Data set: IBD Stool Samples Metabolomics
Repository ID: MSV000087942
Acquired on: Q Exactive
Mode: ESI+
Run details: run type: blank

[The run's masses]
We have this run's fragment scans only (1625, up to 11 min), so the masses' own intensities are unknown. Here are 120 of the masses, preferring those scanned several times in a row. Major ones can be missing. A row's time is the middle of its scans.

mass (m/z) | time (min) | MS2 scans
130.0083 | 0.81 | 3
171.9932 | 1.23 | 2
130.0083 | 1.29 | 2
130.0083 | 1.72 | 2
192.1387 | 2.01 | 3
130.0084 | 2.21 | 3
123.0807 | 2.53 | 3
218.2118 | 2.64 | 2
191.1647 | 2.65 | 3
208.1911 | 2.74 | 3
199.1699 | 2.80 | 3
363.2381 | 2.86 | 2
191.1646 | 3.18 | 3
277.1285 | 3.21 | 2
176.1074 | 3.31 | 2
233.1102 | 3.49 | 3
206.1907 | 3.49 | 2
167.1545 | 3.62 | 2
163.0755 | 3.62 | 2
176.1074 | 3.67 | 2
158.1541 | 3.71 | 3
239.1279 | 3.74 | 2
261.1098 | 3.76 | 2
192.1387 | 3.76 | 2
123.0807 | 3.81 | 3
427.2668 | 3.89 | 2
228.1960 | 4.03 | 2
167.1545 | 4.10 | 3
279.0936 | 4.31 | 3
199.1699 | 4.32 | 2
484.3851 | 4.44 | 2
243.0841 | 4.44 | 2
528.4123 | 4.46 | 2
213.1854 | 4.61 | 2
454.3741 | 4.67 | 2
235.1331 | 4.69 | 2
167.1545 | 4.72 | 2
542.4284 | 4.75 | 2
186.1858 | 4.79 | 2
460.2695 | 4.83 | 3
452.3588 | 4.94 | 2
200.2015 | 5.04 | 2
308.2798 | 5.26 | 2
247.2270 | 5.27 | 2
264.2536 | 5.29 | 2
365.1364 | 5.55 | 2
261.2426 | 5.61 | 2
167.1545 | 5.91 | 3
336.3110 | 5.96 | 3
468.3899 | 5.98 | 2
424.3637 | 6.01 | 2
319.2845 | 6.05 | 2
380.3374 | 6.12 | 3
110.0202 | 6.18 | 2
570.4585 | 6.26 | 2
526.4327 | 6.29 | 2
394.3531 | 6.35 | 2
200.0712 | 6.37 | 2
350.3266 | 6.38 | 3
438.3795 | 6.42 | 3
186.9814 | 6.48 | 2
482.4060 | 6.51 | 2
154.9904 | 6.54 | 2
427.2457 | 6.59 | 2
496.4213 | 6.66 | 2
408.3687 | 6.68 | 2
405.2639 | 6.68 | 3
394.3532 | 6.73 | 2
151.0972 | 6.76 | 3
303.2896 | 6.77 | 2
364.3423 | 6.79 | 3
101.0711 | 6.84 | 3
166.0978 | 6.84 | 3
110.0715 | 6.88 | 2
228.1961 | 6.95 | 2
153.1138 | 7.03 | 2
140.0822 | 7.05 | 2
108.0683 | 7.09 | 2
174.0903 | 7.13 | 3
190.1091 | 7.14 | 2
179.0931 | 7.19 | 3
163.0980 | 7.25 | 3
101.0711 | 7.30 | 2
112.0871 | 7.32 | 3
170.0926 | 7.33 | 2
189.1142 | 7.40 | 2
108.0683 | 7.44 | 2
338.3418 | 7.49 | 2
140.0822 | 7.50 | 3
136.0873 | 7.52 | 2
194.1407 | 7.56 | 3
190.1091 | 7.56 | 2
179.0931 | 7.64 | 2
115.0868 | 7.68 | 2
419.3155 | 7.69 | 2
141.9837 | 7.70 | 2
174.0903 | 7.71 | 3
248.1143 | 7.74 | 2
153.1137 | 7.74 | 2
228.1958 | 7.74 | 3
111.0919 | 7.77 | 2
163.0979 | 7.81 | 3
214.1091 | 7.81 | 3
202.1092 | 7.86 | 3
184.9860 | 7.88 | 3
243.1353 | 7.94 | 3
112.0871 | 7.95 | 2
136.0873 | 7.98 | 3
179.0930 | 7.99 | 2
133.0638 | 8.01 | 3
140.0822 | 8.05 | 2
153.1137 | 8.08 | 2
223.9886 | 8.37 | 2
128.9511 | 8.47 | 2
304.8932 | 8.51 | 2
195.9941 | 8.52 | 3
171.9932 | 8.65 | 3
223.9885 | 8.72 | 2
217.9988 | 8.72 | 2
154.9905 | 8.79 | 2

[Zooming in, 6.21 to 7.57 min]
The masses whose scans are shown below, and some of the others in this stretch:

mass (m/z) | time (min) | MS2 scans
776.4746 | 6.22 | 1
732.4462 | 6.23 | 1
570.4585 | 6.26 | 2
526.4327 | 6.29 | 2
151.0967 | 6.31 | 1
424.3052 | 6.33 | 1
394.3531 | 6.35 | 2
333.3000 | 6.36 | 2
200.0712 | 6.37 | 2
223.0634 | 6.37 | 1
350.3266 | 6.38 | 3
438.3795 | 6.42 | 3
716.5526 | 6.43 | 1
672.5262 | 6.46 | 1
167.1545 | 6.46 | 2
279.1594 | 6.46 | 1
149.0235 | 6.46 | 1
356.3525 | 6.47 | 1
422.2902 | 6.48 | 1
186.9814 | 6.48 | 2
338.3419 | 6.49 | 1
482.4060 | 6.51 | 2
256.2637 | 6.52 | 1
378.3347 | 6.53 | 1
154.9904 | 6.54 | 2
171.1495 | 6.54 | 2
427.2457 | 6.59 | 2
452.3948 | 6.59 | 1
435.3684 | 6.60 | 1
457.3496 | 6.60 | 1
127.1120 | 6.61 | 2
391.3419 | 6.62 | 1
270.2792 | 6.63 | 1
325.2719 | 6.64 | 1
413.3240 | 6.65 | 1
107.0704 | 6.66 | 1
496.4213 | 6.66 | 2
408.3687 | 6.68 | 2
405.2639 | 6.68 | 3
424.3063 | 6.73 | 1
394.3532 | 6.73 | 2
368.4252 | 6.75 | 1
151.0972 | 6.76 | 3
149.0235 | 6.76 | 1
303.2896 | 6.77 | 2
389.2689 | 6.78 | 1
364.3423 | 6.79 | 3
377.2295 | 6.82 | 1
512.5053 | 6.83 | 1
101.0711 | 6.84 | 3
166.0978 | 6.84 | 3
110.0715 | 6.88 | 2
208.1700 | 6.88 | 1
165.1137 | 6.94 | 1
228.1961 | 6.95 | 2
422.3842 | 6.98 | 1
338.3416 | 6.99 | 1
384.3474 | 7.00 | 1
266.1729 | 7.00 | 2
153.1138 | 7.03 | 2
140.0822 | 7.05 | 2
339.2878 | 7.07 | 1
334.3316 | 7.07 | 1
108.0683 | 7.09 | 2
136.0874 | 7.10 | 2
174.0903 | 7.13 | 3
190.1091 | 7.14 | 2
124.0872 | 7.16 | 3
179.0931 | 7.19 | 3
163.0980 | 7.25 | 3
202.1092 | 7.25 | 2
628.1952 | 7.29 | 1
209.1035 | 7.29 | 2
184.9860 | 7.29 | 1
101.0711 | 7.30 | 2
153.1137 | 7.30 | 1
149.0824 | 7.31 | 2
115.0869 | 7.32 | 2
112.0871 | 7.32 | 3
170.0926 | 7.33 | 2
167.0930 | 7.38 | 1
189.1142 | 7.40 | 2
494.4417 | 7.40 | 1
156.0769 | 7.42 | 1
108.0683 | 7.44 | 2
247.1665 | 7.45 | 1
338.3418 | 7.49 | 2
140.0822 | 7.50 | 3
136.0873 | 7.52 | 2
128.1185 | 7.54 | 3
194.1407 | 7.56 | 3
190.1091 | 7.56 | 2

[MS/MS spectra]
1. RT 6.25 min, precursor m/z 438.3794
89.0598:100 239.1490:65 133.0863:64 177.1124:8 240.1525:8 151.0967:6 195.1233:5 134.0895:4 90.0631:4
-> Likely formula C23H48O6 ([M+NH4]+, ion C23H52NO6+). (p = 0.89).
Fragment ions:
151.0967 C6H15O4+
195.1233 C8H19O5+
239.1490 C10H23O6+
Possible structures for C23H48O6 [M+NH4]+ (probability):
2-[2-[2-[2-(2-tridecoxyethoxy)ethoxy]ethoxy]ethoxy]ethanol, CCCCCCCCCCCCCOCCOCCOCCOCCOCCO 0.20
CCCCCCCCCCCC(C)OCCOCCOCCOCCOCCO (in silico) 0.11
not listed 0.69

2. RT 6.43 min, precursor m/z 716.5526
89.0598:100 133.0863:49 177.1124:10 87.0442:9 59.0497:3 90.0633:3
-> Likely formula C36H74O12 ([M+NH4]+, ion C36H78NO12+). (p = 0.74).
Fragment ions:
87.0442 C4H7O2+
89.0598 C4H9O2+
133.0863 C6H13O3+
177.1124 C8H17O4+
Possible structures for C36H74O12 [M+NH4]+ (probability):
CCCCCCCCCCCCCCOCCOCCOCCOCCOCCOCCOCCOCCOCCOCCOCCO 0.46
not listed 0.54

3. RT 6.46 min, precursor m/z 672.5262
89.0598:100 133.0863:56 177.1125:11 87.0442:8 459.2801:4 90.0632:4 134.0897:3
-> Likely formula C34H70O11 ([M+NH4]+, ion C34H74NO11+). (p = 0.92).
Fragment ions:
87.0442 C4H7O2+
89.0598 C4H9O2+
133.0863 C6H13O3+
177.1125 C8H17O4+
459.2801 C20H43O11+
Possible structures for C34H70O11 [M+NH4]+ (probability):
CCCCCCCCCCCCCCOCCOCCOCCOCCOCCOCCOCCOCCOCCOCCO 0.28
CCCCCCCCCCCCC(C)OCCOCCOCCOCCOCCOCCOCCOCCOCCOCCO (in silico) 0.05
not listed 0.67

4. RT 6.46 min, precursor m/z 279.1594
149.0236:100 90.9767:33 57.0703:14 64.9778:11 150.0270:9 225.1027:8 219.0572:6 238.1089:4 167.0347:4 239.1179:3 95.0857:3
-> Likely formula C16H22O4 ([M+H]+, ion C16H23O4+). (p = 0.85).
Fragment ions:
57.0703 C4H9+
149.0236 C8H5O3+
Possible structures for C16H22O4 [M+H]+ (probability):
Octyl hydrogen phthalate, CCCCCCCCOC(=O)c1ccccc1C(=O)O 0.18
Diisobutyl phthalate, CC(C)COC(=O)c1ccccc1C(=O)OCC(C)C 0.06
MEHP, CCCCC(CC)COC(=O)c1ccccc1C(=O)O 0.04
Dibutyl phthalate, CCCCOC(=O)c1ccccc1C(=O)OCCCC 0.03
not listed 0.69

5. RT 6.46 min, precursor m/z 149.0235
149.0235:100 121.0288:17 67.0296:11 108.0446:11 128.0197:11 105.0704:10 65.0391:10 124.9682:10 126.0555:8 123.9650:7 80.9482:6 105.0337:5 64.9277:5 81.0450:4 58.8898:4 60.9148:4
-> Ion formula C8H5O3+; adduct and structure open.

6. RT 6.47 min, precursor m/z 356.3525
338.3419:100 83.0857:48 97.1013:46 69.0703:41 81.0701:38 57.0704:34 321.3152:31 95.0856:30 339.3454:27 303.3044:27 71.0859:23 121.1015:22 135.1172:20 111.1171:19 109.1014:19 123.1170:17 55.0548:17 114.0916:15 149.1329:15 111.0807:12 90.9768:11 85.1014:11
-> Likely formula C22H45NO2 ([M+H]+, ion C22H46NO2+). (p = 0.92).
Fragment ions:
55.0548 C4H7+
57.0704 C4H9+
69.0703 C5H9+
71.0859 C5H11+
81.0701 C6H9+
83.0857 C6H11+
85.1014 C6H13+
95.0856 C7H11+
97.1013 C7H13+
109.1014 C8H13+
111.0807 C7H11O+
111.1171 C8H15+
114.0916 C6H12NO+
121.1015 C9H13+
123.1170 C9H15+
135.1172 C10H15+
149.1329 C11H17+
303.3044 C22H39+ (loss of 2 H2O + NH3)
321.3152 C22H41O+ (loss of H2O + NH3)
338.3419 C22H44NO+ (loss of H2O)

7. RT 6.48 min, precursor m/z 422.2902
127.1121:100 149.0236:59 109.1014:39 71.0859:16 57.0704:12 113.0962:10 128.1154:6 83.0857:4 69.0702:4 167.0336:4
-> Likely formula C24H36O5 ([M+NH4]+, ion C24H40NO5+). (p = 0.71).
Fragment ions:
57.0704 C4H9+
69.0702 C5H9+
71.0859 C5H11+
83.0857 C6H11+
109.1014 C8H13+
113.0962 C7H13O+
127.1121 C8H15O+
149.0236 C8H5O3+
Possible structures for C24H36O5 [M+NH4]+ (probability):
CCCCC(CC)COC(=O)c1ccccc1C(=O)OCC(CC)CCC(C)=O (in silico) 0.11
not listed 0.89

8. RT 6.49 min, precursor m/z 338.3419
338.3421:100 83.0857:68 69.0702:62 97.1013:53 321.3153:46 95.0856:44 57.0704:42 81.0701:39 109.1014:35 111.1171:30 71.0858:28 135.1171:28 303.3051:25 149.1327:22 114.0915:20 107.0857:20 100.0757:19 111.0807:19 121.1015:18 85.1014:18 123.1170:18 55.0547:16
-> Appears at about the same time as scan 6, and together they fit one molecule, C22H45NO2, as [M+H]+ there and [M+H-H2O]+ here. Going by this scan only: [M+H]+ of FA 22:1 amide, C22H43NO; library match, given at the level the spectrum supports.
Fragment ions:
55.0547 C4H7+
57.0704 C4H9+
69.0702 C5H9+
71.0858 C5H11+
81.0701 C6H9+
83.0857 C6H11+
85.1014 C6H13+
95.0856 C7H11+
97.1013 C7H13+
100.0757 C5H10NO+
107.0857 C8H11+
109.1014 C8H13+
111.0807 C7H11O+
111.1171 C8H15+
114.0915 C6H12NO+
121.1015 C9H13+
123.1170 C9H15+
135.1171 C10H15+
149.1327 C11H17+
303.3051 C22H39+ (loss of H2O + NH3)
321.3153 C22H41O+ (loss of NH3)
338.3421 C22H44NO+ precursor

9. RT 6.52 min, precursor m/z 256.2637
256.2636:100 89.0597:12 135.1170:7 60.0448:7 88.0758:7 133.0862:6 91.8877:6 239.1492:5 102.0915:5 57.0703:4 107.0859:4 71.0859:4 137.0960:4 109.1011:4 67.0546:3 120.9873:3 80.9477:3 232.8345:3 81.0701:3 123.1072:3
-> Likely formula C16H33NO ([M+H]+, ion C16H34NO+). (p = 0.79).
Fragment ions:
57.0703 C4H9+
60.0448 C2H6NO+
67.0546 C5H7+
71.0859 C5H11+
81.0701 C6H9+
88.0758 C4H10NO+
102.0915 C5H12NO+
107.0859 C8H11+
109.1011 C8H13+
135.1170 C10H15+
256.2636 C16H34NO+ precursor

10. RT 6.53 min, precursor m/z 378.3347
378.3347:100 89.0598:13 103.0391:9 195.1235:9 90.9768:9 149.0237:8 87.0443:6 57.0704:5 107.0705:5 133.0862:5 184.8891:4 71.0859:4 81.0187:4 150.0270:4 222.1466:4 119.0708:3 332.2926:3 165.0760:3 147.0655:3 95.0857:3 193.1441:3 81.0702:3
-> Appears at about the same time as scan 6, and the two masses fit one molecule, C22H45NO2, as [M+H]+ there and [M+Na]+ here. The ion is then C22H45NNaO2+.
Fragment ions:
57.0704 C4H9+
71.0859 C5H11+
81.0702 C6H9+
87.0443 C4H7O2+
95.0857 C7H11+
222.1466 C11H21NNaO2+
332.2926 C20H39NNaO+ (loss of C2H6O)
378.3347 C22H45NNaO2+ precursor

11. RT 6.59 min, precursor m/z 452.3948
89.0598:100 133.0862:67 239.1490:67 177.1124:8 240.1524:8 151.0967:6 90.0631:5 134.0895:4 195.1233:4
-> [M+NH4]+ of C24H50O6; probably CCCCCCCCCCCCCCOCCOCCOCCOCCOCCO or a near isomer. (p = 0.75).
Fragment ions:
151.0967 C6H15O4+
239.1490 C10H23O6+

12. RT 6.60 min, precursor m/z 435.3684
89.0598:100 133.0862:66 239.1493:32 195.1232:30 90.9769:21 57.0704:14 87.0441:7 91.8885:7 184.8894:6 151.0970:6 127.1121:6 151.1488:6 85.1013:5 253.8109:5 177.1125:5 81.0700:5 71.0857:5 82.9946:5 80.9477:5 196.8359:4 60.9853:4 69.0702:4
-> Elutes with scan 11, and the two masses fit one molecule, C24H50O6, as [M+NH4]+ there and [M+H]+ here. [M+H]+ of C24H50O6; a weak lead is CCCCCCCCCCCCCCOCCOCCOCCOCCOCCO or something close to it. (p = 0.50).
Fragment ions:
57.0704 C4H9+
69.0702 C5H9+
71.0857 C5H11+
81.0700 C6H9+
85.1013 C6H13+
87.0441 C4H7O2+
127.1121 C8H15O+
151.0970 C6H15O4+
151.1488 C11H19+
195.1232 C8H19O5+
239.1493 C10H23O6+

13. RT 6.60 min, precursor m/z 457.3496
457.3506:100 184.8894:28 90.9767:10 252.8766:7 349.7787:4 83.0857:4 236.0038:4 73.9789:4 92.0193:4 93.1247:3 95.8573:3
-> Comes out with scan 11, and together they fit one molecule, C24H50O6, as [M+NH4]+ there and [M+Na]+ here. So this ion is probably C24H50NaO6+.

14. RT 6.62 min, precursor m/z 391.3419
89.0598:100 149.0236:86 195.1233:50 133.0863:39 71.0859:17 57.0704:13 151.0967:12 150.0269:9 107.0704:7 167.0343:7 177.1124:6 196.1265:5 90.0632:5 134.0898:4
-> [M+H]+ of C22H46O5; a weak lead is 2-[2-[2-(2-tetradecoxyethoxy)ethoxy]ethoxy]ethanol, CCCCCCCCCCCCCCOCCOCCOCCOCCO or something close to it. (p = 0.65).
Fragment ions:
57.0704 C4H9+
71.0859 C5H11+
107.0704 C4H11O3+
151.0967 C6H15O4+
195.1233 C8H19O5+

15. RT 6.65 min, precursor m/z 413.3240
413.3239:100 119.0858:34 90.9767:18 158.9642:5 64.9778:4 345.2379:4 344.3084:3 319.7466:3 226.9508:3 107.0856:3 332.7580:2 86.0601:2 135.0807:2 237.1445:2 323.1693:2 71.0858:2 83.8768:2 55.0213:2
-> Appears at about the same time as scan 14, and together they fit one molecule, C22H46O5, as [M+H]+ there and [M+Na]+ here. [M+Na]+ of C22H46O5; a weak lead is 2-[2-[2-(2-tetradecoxyethoxy)ethoxy]ethoxy]ethanol, CCCCCCCCCCCCCCOCCOCCOCCOCCO or something close to it. Another ion of the same compound would help confirm this. (p = 0.60).
Fragment ions:
71.0858 C5H11+
107.0856 C8H11+
119.0858 C9H11+
135.0807 C9H11O+
413.3239 C22H46NaO5+ precursor

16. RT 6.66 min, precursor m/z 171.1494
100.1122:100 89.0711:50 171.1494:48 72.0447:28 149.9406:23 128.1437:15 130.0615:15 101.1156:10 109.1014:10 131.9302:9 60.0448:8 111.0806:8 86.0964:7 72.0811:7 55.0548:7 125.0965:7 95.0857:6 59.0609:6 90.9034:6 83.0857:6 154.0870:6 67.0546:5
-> Likely formula C9H18N2O ([M+H]+, ion C9H19N2O+). (p = 0.88).
Fragment ions:
55.0548 C4H7+
59.0609 C2H7N2+
60.0448 C2H6NO+
67.0546 C5H7+
72.0447 C3H6NO+ (loss of C6H13N)
72.0811 C4H10N+ (loss of C5H9NO)
83.0857 C6H11+ (loss of C3H8N2O)
86.0964 C5H12N+ (loss of C4H7NO)
89.0711 C3H9N2O+ (loss of C6H10)
95.0857 C7H11+ (loss of C2H8N2O)
100.1122 C6H14N+ (loss of C3H5NO)
109.1014 C8H13+ (loss of CH6N2O)
111.0806 C7H11O+ (loss of C2H8N2)
125.0965 C8H13O+ (loss of CH6N2)
128.1437 C8H18N+ (loss of HNCO)
171.1494 C9H19N2O+ precursor
Possible structures for C9H18N2O [M+H]+ (probability):
2-amino-N-cyclohexylpropanamide, CC(N)C(=O)NC1CCCCC1 0.21
not listed 0.79

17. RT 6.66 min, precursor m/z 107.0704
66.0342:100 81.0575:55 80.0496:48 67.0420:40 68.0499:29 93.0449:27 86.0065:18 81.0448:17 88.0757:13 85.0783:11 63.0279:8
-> No annotation.

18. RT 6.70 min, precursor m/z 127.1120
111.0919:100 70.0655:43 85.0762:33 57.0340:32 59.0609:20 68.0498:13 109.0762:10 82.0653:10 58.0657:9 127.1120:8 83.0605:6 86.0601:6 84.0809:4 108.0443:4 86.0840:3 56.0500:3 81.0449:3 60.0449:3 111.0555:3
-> Small ions: 111.0919 C6H11N2+, 85.0762 C4H9N2+, 83.0605 C4H7N2+, 82.0653 C5H8N+, 70.0655 C4H8N+, 68.0498 C4H6N+, 59.0609 C2H7N2+, 58.0657 C3H8N+, 57.0340 C3H5O+.

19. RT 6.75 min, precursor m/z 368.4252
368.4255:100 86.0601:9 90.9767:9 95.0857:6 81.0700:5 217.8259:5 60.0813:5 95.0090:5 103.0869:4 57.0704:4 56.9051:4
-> Ion formula probably C25H54N+. A better scan would help confirm this.

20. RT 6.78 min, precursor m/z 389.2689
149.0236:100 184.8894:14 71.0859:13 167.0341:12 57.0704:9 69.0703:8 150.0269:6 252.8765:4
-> Likely formula C24H36O4 ([M+H]+, ion C24H37O4+). (p = 0.87).
Fragment ions:
57.0704 C4H9+
69.0703 C5H9+
71.0859 C5H11+
149.0236 C8H5O3+
167.0341 C8H7O4+
Possible structures for C24H36O4 [M+H]+ (probability):
2-O-(2-cyclohexylethyl) 1-O-octyl benzene-1,2-dicarboxylate, CCCCCCCCOC(=O)c1ccccc1C(=O)OCCC1CCCCC1 0.14
CCCCC(CC)COC(=O)c1ccccc1C(=O)OCCC1CCCCC1 0.14
2-O-(2-ethylcyclohexyl) 1-O-octyl benzene-1,2-dicarboxylate, CCCCCCCCOC(=O)c1ccccc1C(=O)OC1CCCCC1CC 0.05
not listed 0.67

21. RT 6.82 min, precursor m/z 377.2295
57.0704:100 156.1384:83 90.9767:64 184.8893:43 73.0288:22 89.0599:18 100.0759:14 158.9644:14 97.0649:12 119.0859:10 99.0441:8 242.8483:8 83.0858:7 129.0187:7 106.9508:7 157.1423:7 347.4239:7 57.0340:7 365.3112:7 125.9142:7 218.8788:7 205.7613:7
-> Small ions: 156.1384 C9H18NO+, 129.0187 C5H5O4+, 119.0859 C9H11+, 100.0759 C5H10NO+, 99.0441 C5H7O2+, 97.0649 C6H9O+, 89.0599 C4H9O2+, 83.0858 C6H11+, 73.0288 C3H5O2+, 57.0704 C4H9+, 57.0340 C3H5O+.

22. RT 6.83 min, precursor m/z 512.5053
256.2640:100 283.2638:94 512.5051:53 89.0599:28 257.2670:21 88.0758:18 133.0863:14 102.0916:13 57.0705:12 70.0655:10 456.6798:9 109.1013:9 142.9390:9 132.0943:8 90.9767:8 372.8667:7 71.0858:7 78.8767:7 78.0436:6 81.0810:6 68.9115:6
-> Ion formula probably C32H66NO3+. A better scan would help confirm this. (p = 0.85).
Fragment ions:
57.0705 C4H9+
70.0655 C4H8N+
71.0858 C5H11+
88.0758 C4H10NO+
102.0916 C5H12NO+
109.1013 C8H13+
256.2640 C16H34NO+
283.2638 C18H35O2+
512.5051 C32H66NO3+ precursor

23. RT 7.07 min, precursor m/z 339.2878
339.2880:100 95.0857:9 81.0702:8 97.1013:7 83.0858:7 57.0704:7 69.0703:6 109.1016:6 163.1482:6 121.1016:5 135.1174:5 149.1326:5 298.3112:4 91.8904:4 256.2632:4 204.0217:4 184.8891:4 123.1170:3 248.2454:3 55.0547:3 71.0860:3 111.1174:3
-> Likely formula C19H40O3 ([M+Na]+, ion C19H40NaO3+). Another ion of the same compound would help confirm this. (p = 0.91).
Fragment ions:
55.0547 C4H7+
57.0704 C4H9+
69.0703 C5H9+
71.0860 C5H11+
81.0702 C6H9+
83.0858 C6H11+
95.0857 C7H11+
97.1013 C7H13+
109.1016 C8H13+
111.1174 C8H15+
121.1016 C9H13+
123.1170 C9H15+
135.1174 C10H15+
149.1326 C11H17+
163.1482 C12H19+
339.2880 C19H40NaO3+ precursor

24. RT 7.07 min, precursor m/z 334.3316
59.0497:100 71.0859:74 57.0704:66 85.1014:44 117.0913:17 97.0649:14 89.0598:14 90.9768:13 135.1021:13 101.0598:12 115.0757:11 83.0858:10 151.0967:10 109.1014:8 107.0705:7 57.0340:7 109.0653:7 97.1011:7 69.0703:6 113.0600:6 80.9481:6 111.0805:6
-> Comes out with scan 23, and the two masses fit one molecule, C19H40O3, as [M+Na]+ there and [M+NH4]+ here. That would make the ion C19H44NO3+.
Fragment ions:
57.0340 C3H5O+
57.0704 C4H9+
59.0497 C3H7O+
69.0703 C5H9+
71.0859 C5H11+
83.0858 C6H11+
85.1014 C6H13+
97.0649 C6H9O+
97.1011 C7H13+
101.0598 C5H9O2+
107.0705 C4H11O3+
109.1014 C8H13+
111.0805 C7H11O+
115.0757 C6H11O2+
117.0913 C6H13O2+
135.1021 C6H15O3+

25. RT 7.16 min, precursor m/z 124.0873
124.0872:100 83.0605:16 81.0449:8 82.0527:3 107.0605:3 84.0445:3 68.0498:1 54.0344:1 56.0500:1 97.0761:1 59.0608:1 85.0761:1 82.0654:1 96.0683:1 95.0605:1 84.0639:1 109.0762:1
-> Ion formula C6H10N3+; adduct and structure open. (p = 1.00).
Fragment ions:
54.0344 C3H4N+ (loss of C3H6N2)
56.0500 C3H6N+ (loss of C3H4N2)
59.0608 C2H7N2+ (loss of C4H3N)
68.0498 C4H6N+ (loss of C2H4N2)
81.0449 C4H5N2+ (loss of C2H5N)
82.0654 C5H8N+ (loss of CH2N2)
83.0605 C4H7N2+ (loss of C2H3N)
85.0761 C4H9N2+ (loss of C2HN)
97.0761 C5H9N2+ (loss of HCN)
107.0605 C6H7N2+ (loss of NH3)
124.0872 C6H10N3+ precursor

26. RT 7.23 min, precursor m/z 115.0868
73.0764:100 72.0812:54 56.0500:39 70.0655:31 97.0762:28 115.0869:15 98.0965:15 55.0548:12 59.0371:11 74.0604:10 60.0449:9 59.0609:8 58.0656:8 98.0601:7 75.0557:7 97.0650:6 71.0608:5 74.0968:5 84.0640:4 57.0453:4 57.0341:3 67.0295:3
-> Likely formula C5H10N2O ([M+H]+, ion C5H11N2O+). (p = 0.90).
Fragment ions:
55.0548 C4H7+ (loss of CH4N2O)
56.0500 C3H6N+ (loss of C2H5NO)
57.0453 C2H5N2+ (loss of C3H6O)
58.0656 C3H8N+ (loss of C2H3NO)
59.0609 C2H7N2+ (loss of C3H4O)
60.0449 C2H6NO+ (loss of C3H5N)
70.0655 C4H8N+ (loss of CH3NO)
71.0608 C3H7N2+ (loss of C2H4O)
72.0812 C4H10N+ (loss of HNCO)
73.0764 C3H9N2+ (loss of C2H2O)
74.0604 C3H8NO+ (loss of C2H3N)
75.0557 C2H7N2O+ (loss of C3H4)
97.0762 C5H9N2+ (loss of H2O)
98.0601 C5H8NO+ (loss of NH3)
115.0869 C5H11N2O+ precursor

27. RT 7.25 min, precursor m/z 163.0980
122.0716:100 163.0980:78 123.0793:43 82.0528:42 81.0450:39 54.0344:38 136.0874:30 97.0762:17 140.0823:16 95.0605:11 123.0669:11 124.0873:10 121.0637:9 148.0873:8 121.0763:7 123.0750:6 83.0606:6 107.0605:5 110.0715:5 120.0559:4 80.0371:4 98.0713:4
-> Ion formula C8H11N4+; adduct and structure open. (p = 1.00).
Fragment ions:
54.0344 C3H4N+
81.0450 C4H5N2+ (loss of C4H6N2)
83.0606 C4H7N2+ (loss of C4H4N2)
95.0605 C5H7N2+ (loss of C3H4N2)
97.0762 C5H9N2+ (loss of C3H2N2)
107.0605 C6H7N2+ (loss of C2H4N2)
110.0715 C5H8N3+ (loss of C3H3N)
121.0763 C7H9N2+ (loss of CH2N2)
122.0716 C6H8N3+ (loss of C2H3N)
123.0669 C5H7N4+ (loss of C3H4)
123.0793 C6H9N3+•
124.0873 C6H10N3+ (loss of C2HN)
136.0874 C7H10N3+ (loss of HCN)
163.0980 C8H11N4+ precursor

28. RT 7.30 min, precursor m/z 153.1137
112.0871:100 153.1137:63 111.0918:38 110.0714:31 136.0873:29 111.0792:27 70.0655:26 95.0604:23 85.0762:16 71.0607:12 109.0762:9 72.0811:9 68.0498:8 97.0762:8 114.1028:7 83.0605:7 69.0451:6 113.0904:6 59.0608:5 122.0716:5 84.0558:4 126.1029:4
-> Ion formula C7H13N4+; adduct and structure open. (p = 1.00).
Fragment ions:
59.0608 C2H7N2+ (loss of C5H6N2)
68.0498 C4H6N+ (loss of C3H7N3)
69.0451 C3H5N2+ (loss of C4H8N2)
70.0655 C4H8N+ (loss of C3H5N3)
71.0607 C3H7N2+ (loss of C4H6N2)
72.0811 C4H10N+ (loss of C3H3N3)
83.0605 C4H7N2+ (loss of C3H6N2)
84.0558 C3H6N3+ (loss of C4H7N)
85.0762 C4H9N2+ (loss of C3H4N2)
95.0604 C5H7N2+ (loss of C2H6N2)
97.0762 C5H9N2+ (loss of C2H4N2)
109.0762 C6H9N2+ (loss of CH4N2)
110.0714 C5H8N3+ (loss of C2H5N)
111.0918 C6H11N2+ (loss of CH2N2)
112.0871 C5H10N3+ (loss of C2H3N)
114.1028 C5H12N3+ (loss of C2HN)
122.0716 C6H8N3+ (loss of CH5N)
126.1029 C6H12N3+ (loss of HCN)
136.0873 C7H10N3+ (loss of NH3)
153.1137 C7H13N4+ precursor

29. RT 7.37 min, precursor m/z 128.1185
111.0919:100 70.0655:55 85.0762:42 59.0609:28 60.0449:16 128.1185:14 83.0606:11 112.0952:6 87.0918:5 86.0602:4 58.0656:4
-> Ion formula C6H14N3+; adduct and structure open. (p = 1.00).
Fragment ions:
59.0609 C2H7N2+ (loss of C4H7N)
70.0655 C4H8N+ (loss of C2H6N2)
83.0606 C4H7N2+ (loss of C2H7N)
85.0762 C4H9N2+ (loss of C2H5N)
87.0918 C4H11N2+ (loss of C2H3N)
111.0919 C6H11N2+ (loss of NH3)
128.1185 C6H14N3+ precursor
Possible structures for C6H13N3 [M+H]+ (probability):
2-(2-methyl-4,5-dihydroimidazol-1-yl)ethanamine, CC1=NCCN1CCN 0.10
not listed 0.90

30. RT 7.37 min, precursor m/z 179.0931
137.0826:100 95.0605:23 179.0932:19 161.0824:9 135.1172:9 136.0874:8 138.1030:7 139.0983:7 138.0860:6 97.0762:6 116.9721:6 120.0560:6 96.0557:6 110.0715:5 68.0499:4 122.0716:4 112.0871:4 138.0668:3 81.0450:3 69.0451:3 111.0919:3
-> Ion formula probably C8H11N4O+. (p = 0.79).
Fragment ions:
68.0499 C4H6N+
95.0605 C5H7N2+ (loss of C3H4N2O)
96.0557 C4H6N3+ (loss of C4H5NO)
97.0762 C5H9N2+ (loss of C3H2N2O)
110.0715 C5H8N3+ (loss of C3H3NO)
120.0560 C6H6N3+ (loss of C2H5NO)
136.0874 C7H10N3+ (loss of HNCO)
137.0826 C6H9N4+ (loss of C2H2O)
161.0824 C8H9N4+ (loss of H2O)
179.0932 C8H11N4O+ precursor

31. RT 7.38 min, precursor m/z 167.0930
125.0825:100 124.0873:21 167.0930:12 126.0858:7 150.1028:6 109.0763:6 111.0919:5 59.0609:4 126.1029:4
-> Likely formula C7H10N4O ([M+H]+, ion C7H11N4O+). (p = 0.95). Likely class: Organonitrogen compounds.
Fragment ions:
59.0609 C2H7N2+
109.0763 C6H9N2+ (loss of CH2N2O)
111.0919 C6H11N2+ (loss of CN2O)
124.0873 C6H10N3+ (loss of HNCO)
125.0825 C5H9N4+ (loss of C2H2O)
167.0930 C7H11N4O+ precursor
Possible structures for C7H10N4O [M+H]+ (probability):
CC(=O)Nc1nc(C)nc(C)n1 (in silico) 0.06
CC(=O)Nc1nnc(C)c(C)n1 (in silico) 0.05
N-[6-(methylamino)pyrimidin-4-yl]acetamide, CNc1cc(NC(C)=O)ncn1 0.04
not listed 0.85

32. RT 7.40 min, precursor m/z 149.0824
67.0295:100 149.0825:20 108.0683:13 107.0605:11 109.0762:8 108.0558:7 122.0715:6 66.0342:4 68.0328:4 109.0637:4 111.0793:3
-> Ion formula C7H9N4+; adduct and structure open. (p = 1.00).
Fragment ions:
66.0342 C4H4N+ (loss of C3H5N3)
67.0295 C3H3N2+ (loss of C4H6N2)
107.0605 C6H7N2+ (loss of CH2N2)
108.0558 C5H6N3+ (loss of C2H3N)
108.0683 C6H8N2+•
109.0762 C6H9N2+ (loss of CN2)
122.0715 C6H8N3+ (loss of HCN)
149.0825 C7H9N4+ precursor

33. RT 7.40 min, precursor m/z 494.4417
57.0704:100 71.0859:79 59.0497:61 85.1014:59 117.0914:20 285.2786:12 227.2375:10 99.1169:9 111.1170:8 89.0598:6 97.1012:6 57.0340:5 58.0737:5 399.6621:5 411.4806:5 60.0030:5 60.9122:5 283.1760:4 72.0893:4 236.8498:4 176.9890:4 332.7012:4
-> Likely formula C27H56O6 ([M+NH4]+, ion C27H60NO6+). (p = 0.98).
Fragment ions:
57.0340 C3H5O+
57.0704 C4H9+
59.0497 C3H7O+
71.0859 C5H11+
85.1014 C6H13+
97.1012 C7H13+
99.1169 C7H15+
111.1170 C8H15+
117.0914 C6H13O2+
227.2375 C15H31O+
Possible structures for C27H56O6 [M+NH4]+ (probability):
CCCCCCCCCCCCOCC(C)OCC(C)OCC(C)OCC(C)OCC(C)O (in silico) 0.19
CCCCCCCCCCCCOC(C)COC(C)COC(C)COC(C)COC(C)CO 0.12
not listed 0.69

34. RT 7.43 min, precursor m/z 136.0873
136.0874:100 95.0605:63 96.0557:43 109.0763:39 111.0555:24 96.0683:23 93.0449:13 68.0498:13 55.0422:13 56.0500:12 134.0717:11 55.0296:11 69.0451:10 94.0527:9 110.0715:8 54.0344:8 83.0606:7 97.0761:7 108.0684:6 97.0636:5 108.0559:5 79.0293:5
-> Ion formula C7H10N3+; adduct and structure open. (p = 0.94).
Fragment ions:
54.0344 C3H4N+ (loss of C4H6N2)
55.0296 C2H3N2+ (loss of C5H7N)
56.0500 C3H6N+ (loss of C4H4N2)
68.0498 C4H6N+ (loss of C3H4N2)
69.0451 C3H5N2+ (loss of C4H5N)
79.0293 C4H3N2+ (loss of C3H7N)
83.0606 C4H7N2+ (loss of C3H3N)
93.0449 C5H5N2+ (loss of C2H5N)
94.0527 C5H6N2+•
95.0605 C5H7N2+ (loss of C2H3N)
96.0557 C4H6N3+ (loss of C3H4)
97.0761 C5H9N2+ (loss of C2HN)
108.0559 C5H6N3+ (loss of C2H4)
109.0763 C6H9N2+ (loss of HCN)
110.0715 C5H8N3+ (loss of C2H2)
136.0874 C7H10N3+ precursor

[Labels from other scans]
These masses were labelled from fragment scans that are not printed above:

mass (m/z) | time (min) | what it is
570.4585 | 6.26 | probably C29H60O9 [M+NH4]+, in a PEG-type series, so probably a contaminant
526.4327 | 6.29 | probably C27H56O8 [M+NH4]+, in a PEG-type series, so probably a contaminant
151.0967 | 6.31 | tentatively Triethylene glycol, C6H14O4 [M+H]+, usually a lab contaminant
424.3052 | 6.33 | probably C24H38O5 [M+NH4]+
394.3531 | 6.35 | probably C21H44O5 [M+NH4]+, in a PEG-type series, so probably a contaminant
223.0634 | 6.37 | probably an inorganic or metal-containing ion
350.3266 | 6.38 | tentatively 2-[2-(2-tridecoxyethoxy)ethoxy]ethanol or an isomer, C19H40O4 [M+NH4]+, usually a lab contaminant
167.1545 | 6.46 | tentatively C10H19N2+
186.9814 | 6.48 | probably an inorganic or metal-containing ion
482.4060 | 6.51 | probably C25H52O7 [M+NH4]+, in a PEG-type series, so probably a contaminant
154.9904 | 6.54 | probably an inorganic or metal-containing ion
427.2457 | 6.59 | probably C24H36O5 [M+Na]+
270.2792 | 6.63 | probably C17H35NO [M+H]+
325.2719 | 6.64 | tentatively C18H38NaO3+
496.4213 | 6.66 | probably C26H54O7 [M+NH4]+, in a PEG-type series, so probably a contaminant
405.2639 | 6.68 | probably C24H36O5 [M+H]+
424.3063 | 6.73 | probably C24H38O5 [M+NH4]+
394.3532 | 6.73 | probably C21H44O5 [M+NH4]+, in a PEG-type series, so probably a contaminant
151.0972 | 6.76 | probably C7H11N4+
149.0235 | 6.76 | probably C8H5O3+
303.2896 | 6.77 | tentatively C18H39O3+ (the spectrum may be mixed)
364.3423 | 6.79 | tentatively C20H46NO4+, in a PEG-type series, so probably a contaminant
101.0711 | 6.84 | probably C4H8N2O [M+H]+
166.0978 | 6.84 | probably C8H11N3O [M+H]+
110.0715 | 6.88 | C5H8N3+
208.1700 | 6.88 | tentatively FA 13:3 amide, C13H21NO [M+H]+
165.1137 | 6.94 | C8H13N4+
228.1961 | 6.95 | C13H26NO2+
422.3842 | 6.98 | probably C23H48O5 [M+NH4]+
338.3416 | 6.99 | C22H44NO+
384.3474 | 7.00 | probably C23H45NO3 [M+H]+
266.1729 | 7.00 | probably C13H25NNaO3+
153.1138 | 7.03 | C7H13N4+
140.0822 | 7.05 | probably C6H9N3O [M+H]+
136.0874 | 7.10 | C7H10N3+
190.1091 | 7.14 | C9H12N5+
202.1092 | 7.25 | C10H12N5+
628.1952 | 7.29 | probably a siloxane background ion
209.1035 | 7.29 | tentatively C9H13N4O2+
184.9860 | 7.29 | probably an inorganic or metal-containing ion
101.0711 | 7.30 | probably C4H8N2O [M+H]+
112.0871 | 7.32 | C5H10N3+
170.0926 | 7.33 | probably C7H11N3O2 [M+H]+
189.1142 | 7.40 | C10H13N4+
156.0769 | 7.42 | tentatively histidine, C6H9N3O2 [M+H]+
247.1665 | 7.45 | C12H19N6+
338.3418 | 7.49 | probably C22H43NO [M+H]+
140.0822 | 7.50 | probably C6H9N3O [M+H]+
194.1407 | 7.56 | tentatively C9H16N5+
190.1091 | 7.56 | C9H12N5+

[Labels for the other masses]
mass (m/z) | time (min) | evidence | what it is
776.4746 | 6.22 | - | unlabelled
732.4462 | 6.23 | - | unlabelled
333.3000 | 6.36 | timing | probably [M+H]+ of the molecule that gives 350.3266 (tentatively 2-[2-(2-tridecoxyethoxy)ethoxy]ethanol or an isomer), usually a lab contaminant
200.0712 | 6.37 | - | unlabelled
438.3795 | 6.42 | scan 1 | probably C23H48O6 [M+NH4]+, in a PEG-type series, so probably a contaminant
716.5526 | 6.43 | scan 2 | probably C36H74O12 [M+NH4]+, in a PEG-type series, so probably a contaminant
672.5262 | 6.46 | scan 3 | probably C34H70O11 [M+NH4]+, in a PEG-type series, so probably a contaminant
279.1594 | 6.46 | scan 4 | probably C16H22O4 [M+H]+
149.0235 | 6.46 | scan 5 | probably C8H5O3+
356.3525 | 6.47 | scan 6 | probably C22H45NO2 [M+H]+
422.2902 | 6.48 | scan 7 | probably C24H36O5 [M+NH4]+
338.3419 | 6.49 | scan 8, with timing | putatively FA 22:1 amide, C22H43NO [M+H]+, usually a lab contaminant, though it may just be [M+H-H2O]+ of the molecule that gives 356.3525 (C22H45NO2)
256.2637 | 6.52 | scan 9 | probably C16H33NO [M+H]+
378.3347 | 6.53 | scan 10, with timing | probably [M+Na]+ of the molecule that gives 356.3525 (C22H45NO2)
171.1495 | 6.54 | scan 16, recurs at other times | probably C9H18N2O [M+H]+ (perhaps background, or a peak's tail)
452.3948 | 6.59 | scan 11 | likely CCCCCCCCCCCCCCOCCOCCOCCOCCOCCO or an isomer, C24H50O6 [M+NH4]+, usually a lab contaminant
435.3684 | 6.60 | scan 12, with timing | probably [M+H]+ of the molecule that gives 452.3948 (likely CCCCCCCCCCCCCCOCCOCCOCCOCCOCCO or an isomer), usually a lab contaminant
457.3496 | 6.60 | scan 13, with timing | probably [M+Na]+ of the molecule that gives 452.3948 (likely CCCCCCCCCCCCCCOCCOCCOCCOCCOCCO or an isomer), usually a lab contaminant
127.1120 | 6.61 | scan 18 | unlabelled
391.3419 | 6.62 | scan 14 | tentatively 2-[2-[2-(2-tetradecoxyethoxy)ethoxy]ethoxy]ethanol or an isomer, C22H46O5 [M+H]+, usually a lab contaminant
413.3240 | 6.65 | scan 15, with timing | probably [M+Na]+ of the molecule that gives 391.3419 (C22H46O5), usually a lab contaminant
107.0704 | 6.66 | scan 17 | unlabelled
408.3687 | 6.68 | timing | probably [M+NH4]+ of the molecule that gives 391.3419 (C22H46O5), usually a lab contaminant
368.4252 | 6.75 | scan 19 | tentatively C25H54N+
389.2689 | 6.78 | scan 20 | probably C24H36O4 [M+H]+
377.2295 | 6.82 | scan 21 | unlabelled
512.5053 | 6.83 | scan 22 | tentatively C32H66NO3+
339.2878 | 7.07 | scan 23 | probably C19H40O3 [M+Na]+
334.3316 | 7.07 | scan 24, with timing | probably [M+NH4]+ of the molecule that gives 339.2878 (C19H40O3)
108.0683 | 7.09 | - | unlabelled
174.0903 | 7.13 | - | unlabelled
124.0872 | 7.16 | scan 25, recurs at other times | C6H10N3+ (perhaps background, or a peak's tail)
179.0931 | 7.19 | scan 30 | tentatively C8H11N4O+
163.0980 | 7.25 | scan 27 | C8H11N4+
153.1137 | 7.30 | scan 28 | C7H13N4+
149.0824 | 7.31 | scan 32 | C7H9N4+
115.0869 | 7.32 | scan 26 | probably C5H10N2O [M+H]+
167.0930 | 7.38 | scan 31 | probably C7H10N4O [M+H]+
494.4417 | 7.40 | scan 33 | probably C27H56O6 [M+NH4]+
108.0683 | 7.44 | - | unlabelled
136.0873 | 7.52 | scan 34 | C7H10N3+
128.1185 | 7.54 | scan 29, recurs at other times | C6H14N3+ (perhaps background, or a peak's tail)

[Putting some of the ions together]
- At 6.38 min, 2 masses probably come from one molecule, tentatively 2-[2-(2-tridecoxyethoxy)ethoxy]ethanol or an isomer (C19H40O4), usually a lab contaminant: 350.3266 [M+NH4]+ and 333.3000 [M+H]+.
- At 6.47 min, 2 masses probably come from one molecule, C22H45NO2: 356.3525 [M+H]+ and 378.3347 [M+Na]+.
- At 6.59 min, 3 masses probably come from one molecule, likely CCCCCCCCCCCCCCOCCOCCOCCOCCOCCO or an isomer (C24H50O6), usually a lab contaminant: 452.3948 [M+NH4]+, 435.3684 [M+H]+ and 457.3496 [M+Na]+.
- At 6.62 min, 3 masses probably come from one molecule, tentatively 2-[2-[2-(2-tetradecoxyethoxy)ethoxy]ethoxy]ethanol or an isomer (C22H46O5), usually a lab contaminant: 391.3419 [M+H]+, 413.3240 [M+Na]+ and 408.3687 [M+NH4]+.
- At 7.07 min, 2 masses probably come from one molecule, C19H40O3: 339.2878 [M+Na]+ and 334.3316 [M+NH4]+.